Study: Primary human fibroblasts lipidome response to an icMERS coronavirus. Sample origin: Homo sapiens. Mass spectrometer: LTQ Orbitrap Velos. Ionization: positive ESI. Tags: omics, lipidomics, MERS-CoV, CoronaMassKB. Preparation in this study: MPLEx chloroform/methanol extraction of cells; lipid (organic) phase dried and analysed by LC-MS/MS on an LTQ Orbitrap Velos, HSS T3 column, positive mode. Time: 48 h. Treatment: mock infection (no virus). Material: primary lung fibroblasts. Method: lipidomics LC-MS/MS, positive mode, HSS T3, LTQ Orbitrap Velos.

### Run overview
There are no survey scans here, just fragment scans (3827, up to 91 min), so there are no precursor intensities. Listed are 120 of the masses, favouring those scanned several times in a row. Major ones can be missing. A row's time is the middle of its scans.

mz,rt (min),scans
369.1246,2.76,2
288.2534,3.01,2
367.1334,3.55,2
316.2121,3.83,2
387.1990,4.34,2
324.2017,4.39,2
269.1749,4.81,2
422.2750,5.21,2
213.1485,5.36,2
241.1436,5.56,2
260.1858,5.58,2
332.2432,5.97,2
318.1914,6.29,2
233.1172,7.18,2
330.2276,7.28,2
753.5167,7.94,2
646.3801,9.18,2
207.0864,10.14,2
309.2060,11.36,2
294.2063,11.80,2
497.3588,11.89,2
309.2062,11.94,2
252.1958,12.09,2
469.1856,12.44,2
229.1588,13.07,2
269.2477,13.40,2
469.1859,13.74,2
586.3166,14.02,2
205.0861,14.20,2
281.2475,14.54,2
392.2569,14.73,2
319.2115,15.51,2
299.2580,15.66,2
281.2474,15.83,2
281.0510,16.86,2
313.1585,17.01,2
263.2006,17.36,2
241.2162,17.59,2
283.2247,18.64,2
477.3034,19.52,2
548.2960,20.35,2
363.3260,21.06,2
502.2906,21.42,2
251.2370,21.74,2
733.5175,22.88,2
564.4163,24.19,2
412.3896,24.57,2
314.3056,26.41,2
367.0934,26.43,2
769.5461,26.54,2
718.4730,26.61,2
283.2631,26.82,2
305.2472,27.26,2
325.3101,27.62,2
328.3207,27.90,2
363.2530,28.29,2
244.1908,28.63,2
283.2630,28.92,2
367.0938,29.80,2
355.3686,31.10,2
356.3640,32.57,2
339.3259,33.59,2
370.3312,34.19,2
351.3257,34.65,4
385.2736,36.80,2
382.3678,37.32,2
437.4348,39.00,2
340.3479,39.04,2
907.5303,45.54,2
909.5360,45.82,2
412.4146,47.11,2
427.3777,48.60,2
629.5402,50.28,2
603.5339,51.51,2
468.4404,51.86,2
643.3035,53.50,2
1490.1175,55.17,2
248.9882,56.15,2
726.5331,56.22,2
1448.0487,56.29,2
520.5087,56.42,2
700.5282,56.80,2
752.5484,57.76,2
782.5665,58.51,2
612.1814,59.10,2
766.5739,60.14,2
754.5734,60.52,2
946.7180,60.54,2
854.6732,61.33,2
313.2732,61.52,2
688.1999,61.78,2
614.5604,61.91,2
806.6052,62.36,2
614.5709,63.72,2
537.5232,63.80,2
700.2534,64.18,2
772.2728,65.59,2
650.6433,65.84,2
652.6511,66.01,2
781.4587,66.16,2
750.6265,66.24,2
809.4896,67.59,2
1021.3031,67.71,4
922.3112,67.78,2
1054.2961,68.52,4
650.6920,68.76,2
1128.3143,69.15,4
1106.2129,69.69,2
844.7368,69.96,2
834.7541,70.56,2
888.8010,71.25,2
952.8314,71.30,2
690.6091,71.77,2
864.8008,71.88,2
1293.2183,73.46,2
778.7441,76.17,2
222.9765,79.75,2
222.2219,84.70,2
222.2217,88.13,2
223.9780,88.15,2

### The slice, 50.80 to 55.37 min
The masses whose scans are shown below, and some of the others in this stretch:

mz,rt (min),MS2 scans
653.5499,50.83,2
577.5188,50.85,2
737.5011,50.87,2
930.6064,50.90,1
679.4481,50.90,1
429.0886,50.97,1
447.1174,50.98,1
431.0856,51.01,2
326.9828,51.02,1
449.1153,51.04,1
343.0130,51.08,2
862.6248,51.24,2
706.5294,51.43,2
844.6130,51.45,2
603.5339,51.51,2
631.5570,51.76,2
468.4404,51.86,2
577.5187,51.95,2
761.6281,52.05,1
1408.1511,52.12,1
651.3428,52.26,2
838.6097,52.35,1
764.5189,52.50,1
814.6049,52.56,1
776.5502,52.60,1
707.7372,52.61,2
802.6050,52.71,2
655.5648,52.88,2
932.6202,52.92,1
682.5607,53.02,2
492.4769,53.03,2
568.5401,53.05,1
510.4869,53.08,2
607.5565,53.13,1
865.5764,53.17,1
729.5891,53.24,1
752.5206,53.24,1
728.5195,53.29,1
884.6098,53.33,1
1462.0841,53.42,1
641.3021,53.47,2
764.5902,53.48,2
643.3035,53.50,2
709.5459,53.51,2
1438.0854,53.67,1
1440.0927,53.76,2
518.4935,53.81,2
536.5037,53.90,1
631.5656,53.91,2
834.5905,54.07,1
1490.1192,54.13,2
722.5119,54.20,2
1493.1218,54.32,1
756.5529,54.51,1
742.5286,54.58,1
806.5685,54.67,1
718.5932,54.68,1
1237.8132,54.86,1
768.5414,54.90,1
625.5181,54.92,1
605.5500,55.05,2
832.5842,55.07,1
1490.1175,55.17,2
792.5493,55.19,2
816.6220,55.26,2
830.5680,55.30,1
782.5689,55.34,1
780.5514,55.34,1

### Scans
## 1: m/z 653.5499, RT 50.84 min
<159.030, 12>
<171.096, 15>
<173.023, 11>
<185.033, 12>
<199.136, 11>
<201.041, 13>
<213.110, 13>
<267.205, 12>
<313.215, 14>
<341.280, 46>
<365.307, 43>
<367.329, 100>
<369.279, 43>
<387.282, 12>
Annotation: Ion formula C43H73O4+; adduct and structure open. A better scan would help confirm this. Much of the strong signal is not assigned to this ion.

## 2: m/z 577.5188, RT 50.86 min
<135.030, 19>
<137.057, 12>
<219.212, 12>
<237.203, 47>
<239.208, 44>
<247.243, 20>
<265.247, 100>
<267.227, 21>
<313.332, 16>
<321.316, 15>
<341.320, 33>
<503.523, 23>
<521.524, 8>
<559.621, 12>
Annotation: Best ion formula, uncertain: C37H69O4+.

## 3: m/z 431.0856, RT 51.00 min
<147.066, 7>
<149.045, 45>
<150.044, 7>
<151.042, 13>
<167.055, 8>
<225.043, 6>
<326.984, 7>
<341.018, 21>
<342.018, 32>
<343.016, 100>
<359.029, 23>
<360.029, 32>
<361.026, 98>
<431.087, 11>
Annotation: Likely metal adduct ion. Estimated probability 0.54.

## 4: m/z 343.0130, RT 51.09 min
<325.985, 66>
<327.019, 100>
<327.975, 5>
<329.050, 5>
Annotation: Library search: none. Formula candidates: C8H8N4NaO10+, score 0.09.

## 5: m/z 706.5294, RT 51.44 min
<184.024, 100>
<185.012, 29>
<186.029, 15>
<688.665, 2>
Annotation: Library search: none. Formula candidates: C38H78NO6P2+, score 0.28.

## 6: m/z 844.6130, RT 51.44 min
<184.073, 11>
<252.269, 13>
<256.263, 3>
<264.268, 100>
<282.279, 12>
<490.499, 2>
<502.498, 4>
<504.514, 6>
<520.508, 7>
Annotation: Likely the lipid Hex2Cer 34:1;O2 (C46H87NO13, [M+H-H2O]+). Estimated probability 0.77.

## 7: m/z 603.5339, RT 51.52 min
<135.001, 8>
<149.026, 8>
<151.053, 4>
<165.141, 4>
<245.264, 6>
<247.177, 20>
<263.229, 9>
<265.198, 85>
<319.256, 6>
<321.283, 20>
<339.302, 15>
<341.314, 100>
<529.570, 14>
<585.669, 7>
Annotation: Best ion formula, uncertain: C39H71O4+. Much of the strong signal is not assigned to this ion.

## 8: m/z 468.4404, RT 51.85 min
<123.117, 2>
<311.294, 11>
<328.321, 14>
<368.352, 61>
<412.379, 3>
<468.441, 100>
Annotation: [M+H]+ of C29H57NO3; a weak lead is CCCCCCCCCCCCCCCCCC(=O)OCCN1C(C)(C)CC(O)CC1(C)C or something close to it. Estimated probability 0.52.
Chance of each structure for C29H57NO3 [M+H]+:
CCCCCCCCCCCCCCCCCC(=O)OCCN1C(C)(C)CC(O)CC1(C)C: 40%
none of these: 60%

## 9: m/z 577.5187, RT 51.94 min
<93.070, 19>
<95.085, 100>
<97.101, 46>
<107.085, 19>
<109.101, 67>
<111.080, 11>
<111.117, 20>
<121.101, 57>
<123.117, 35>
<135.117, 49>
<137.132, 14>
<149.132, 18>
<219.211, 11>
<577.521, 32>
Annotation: Ion formula C37H69O4+; adduct and structure open. Estimated probability 1.00. Class: Glycerolipids.

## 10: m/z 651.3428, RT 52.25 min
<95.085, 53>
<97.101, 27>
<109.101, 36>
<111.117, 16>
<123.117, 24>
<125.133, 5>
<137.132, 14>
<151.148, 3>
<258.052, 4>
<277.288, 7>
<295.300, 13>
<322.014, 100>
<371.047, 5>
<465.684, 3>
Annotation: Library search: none. Formula candidates: C40H47N2O6+, score 0.14. Low-mass fragments fit 123.117 C9H15+, 111.117 C8H15+, 109.101 C8H13+, 97.101 C7H13+, 95.085 C7H11+.

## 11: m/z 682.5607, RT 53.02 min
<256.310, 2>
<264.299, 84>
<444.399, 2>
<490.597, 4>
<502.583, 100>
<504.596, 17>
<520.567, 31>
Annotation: Ion formula C40H76NO7+; adduct and structure open. A better scan would help confirm this. Much of the strong signal is not assigned to this ion.

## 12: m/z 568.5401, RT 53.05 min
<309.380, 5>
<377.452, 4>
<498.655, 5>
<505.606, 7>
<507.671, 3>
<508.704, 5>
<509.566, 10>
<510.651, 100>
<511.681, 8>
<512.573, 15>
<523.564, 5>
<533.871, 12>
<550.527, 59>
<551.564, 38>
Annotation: Likely inorganic or metal-containing ion. Estimated probability 0.65.

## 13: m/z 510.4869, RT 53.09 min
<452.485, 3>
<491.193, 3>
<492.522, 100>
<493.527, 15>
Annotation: Best ion formula, uncertain: C32H64NO3+. Much of the strong signal is not assigned to this ion.

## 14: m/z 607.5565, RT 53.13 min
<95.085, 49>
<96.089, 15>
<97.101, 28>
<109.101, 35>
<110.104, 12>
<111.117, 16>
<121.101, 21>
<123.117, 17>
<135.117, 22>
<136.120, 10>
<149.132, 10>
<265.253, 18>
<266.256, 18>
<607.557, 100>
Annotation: Best ion formula, uncertain: C39H73O4+. What was isolated is the M+2 isotope of that ion. Estimated probability 0.66.

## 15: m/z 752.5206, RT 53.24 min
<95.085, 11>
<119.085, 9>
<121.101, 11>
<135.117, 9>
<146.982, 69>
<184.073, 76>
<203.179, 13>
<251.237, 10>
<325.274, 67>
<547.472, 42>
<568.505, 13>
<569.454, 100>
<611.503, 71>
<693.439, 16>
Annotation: Best ion formula, uncertain: C40H76NNaO8P+. Estimated probability 0.54.

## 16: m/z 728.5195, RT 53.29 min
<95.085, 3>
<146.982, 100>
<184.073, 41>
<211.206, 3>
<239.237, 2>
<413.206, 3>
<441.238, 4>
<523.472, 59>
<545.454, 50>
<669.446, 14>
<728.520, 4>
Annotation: Ion C38H76NNaO8P+, likely [M+Na]+ of C38H76NO8P; structure open. Estimated probability 0.90.

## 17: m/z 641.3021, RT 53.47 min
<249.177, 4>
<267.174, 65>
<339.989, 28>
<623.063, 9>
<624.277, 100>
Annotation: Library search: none. Formula candidates: C35H43F2N2O7+, score 0.74. The first would be C35H39F2NO7 as [M+NH4]+. Mass differences fit NH3 to 624.277.

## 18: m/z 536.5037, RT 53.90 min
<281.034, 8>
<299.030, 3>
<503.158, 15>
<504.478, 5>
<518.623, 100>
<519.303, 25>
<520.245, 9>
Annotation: Likely siloxane background ion. A better scan would help confirm this. Estimated probability 0.93.

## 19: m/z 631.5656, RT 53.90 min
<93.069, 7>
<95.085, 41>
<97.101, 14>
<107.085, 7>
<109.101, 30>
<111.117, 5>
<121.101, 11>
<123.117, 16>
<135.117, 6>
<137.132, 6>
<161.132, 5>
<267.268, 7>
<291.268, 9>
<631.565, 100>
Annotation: Best ion formula, uncertain: C41H75O4+.

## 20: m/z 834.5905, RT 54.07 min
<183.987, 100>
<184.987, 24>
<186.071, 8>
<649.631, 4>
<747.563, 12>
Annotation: Best ion formula, uncertain: C48H83NO8P+. What was isolated is the M+2 isotope of that ion.

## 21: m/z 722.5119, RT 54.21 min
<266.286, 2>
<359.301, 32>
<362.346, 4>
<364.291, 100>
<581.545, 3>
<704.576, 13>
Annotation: Ion formula C41H73NO7P+; adduct and structure open. A better scan would help confirm this.

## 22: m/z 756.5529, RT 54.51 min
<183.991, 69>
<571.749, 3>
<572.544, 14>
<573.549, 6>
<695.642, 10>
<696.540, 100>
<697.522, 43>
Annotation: Best ion formula, uncertain: C42H79NO8P+. A better scan would help confirm this.

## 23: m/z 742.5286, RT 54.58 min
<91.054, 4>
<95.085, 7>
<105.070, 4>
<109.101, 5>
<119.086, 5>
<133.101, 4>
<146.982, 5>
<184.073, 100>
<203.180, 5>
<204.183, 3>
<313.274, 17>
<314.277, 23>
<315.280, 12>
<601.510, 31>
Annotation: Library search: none. Formula: undetermined. Mass differences fit C2H8NO4P to 601.510. Low-mass fragments fit 119.086 C9H11+, 95.085 C7H11+.

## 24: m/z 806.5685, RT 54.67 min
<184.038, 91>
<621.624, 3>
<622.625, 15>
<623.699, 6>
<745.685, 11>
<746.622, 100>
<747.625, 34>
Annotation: Best ion formula, uncertain: C46H81NO8P+. A better scan would help confirm this. Much of the strong signal is not assigned to this ion.

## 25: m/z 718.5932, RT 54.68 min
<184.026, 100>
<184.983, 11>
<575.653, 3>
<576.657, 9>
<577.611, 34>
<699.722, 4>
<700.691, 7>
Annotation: Best ion formula, uncertain: C40H82N2O6P+. What was isolated is the M+1 isotope of that ion.

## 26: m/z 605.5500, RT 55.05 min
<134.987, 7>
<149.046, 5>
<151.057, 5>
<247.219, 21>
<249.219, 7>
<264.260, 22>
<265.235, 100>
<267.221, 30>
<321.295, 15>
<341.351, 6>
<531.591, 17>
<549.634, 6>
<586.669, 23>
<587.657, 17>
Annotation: Ion formula C39H73O4+; adduct and structure open. A better scan would help confirm this.

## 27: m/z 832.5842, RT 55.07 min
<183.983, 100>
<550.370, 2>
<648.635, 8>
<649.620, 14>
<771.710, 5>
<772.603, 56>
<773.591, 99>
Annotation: Best ion formula, uncertain: C48H83NO8P+. A better scan would help confirm this.

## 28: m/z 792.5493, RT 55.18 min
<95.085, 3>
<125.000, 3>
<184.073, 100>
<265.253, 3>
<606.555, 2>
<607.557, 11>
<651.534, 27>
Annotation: Precursor ion composition C45H79NO8P+; no structure assigned.

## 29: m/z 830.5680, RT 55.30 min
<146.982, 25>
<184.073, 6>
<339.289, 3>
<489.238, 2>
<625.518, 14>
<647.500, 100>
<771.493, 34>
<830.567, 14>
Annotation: Ion C46H82NNaO8P+, likely [M+Na]+ of C46H82NO8P; structure open. Estimated probability 0.78. Class: Glycerophospholipids.

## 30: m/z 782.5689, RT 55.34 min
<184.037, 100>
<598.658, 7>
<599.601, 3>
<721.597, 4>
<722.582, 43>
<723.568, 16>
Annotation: Likely the lipid PC 36:4 (C44H80NO8P, [M+H]+). Estimated probability 0.82.

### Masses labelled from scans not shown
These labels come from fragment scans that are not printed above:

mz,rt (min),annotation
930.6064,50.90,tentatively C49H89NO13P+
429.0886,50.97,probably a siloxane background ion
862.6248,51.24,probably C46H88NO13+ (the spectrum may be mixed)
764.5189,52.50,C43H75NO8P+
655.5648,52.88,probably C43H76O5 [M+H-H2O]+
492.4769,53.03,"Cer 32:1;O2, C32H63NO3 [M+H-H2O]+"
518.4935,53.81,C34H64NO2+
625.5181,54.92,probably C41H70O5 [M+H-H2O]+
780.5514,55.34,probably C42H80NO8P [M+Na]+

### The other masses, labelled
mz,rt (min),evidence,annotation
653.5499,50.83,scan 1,probably C43H73O4+ (the spectrum may be mixed)
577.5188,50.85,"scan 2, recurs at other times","tentatively C37H69O4+ (perhaps background, or a peak's tail)"
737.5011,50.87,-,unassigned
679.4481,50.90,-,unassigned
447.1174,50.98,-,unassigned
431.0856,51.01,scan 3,probably a metal adduct ion
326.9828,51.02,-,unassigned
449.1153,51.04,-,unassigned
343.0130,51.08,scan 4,unassigned
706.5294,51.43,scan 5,unassigned
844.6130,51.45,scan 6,"likely Hex2Cer 34:1;O2, C46H87NO13 [M+H-H2O]+"
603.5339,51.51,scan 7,tentatively C39H71O4+ (the spectrum may be mixed)
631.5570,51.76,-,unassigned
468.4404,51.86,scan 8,"tentatively CCCCCCCCCCCCCCCCCC(=O)OCCN1C(C)(C)CC(O)CC1(C)C or an isomer, C29H57NO3 [M+H]+, usually a lab contaminant"
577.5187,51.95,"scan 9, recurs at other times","C37H69O4+ (perhaps background, or a peak's tail)"
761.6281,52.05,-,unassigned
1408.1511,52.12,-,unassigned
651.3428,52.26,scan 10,unassigned
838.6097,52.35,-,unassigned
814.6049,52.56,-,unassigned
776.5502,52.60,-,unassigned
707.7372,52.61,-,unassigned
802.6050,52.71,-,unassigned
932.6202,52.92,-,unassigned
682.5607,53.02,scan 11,probably C40H76NO7+ (the spectrum may be mixed)
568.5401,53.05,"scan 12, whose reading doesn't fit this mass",unassigned
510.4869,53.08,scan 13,tentatively C32H64NO3+ (the spectrum may be mixed)
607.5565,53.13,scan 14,perhaps an isotope peak of C39H73O4+
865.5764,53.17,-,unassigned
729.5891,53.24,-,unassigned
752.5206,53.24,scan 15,tentatively C40H76NNaO8P+
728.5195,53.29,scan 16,probably C38H76NO8P [M+Na]+
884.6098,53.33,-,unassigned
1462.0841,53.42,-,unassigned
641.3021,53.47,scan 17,unassigned
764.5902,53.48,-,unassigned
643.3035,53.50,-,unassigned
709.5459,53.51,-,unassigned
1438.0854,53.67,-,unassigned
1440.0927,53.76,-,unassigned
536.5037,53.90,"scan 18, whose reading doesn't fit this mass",unassigned
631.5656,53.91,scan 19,tentatively C41H75O4+
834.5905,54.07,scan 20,perhaps an isotope peak of C48H83NO8P+
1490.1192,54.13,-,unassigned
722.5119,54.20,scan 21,probably C41H73NO7P+
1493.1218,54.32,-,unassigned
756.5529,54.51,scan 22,tentatively C42H79NO8P+
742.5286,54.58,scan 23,unassigned
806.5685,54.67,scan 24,tentatively C46H81NO8P+ (the spectrum may be mixed)
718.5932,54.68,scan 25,perhaps an isotope peak of C40H82N2O6P+
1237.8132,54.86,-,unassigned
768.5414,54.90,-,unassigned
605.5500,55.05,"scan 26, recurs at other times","probably C39H73O4+ (perhaps background, or a peak's tail)"
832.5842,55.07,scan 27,tentatively C48H83NO8P+
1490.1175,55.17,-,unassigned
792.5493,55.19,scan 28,C45H79NO8P+
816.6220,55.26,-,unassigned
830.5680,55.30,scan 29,probably C46H82NO8P [M+Na]+
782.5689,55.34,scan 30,"likely PC 36:4, C44H80NO8P [M+H]+"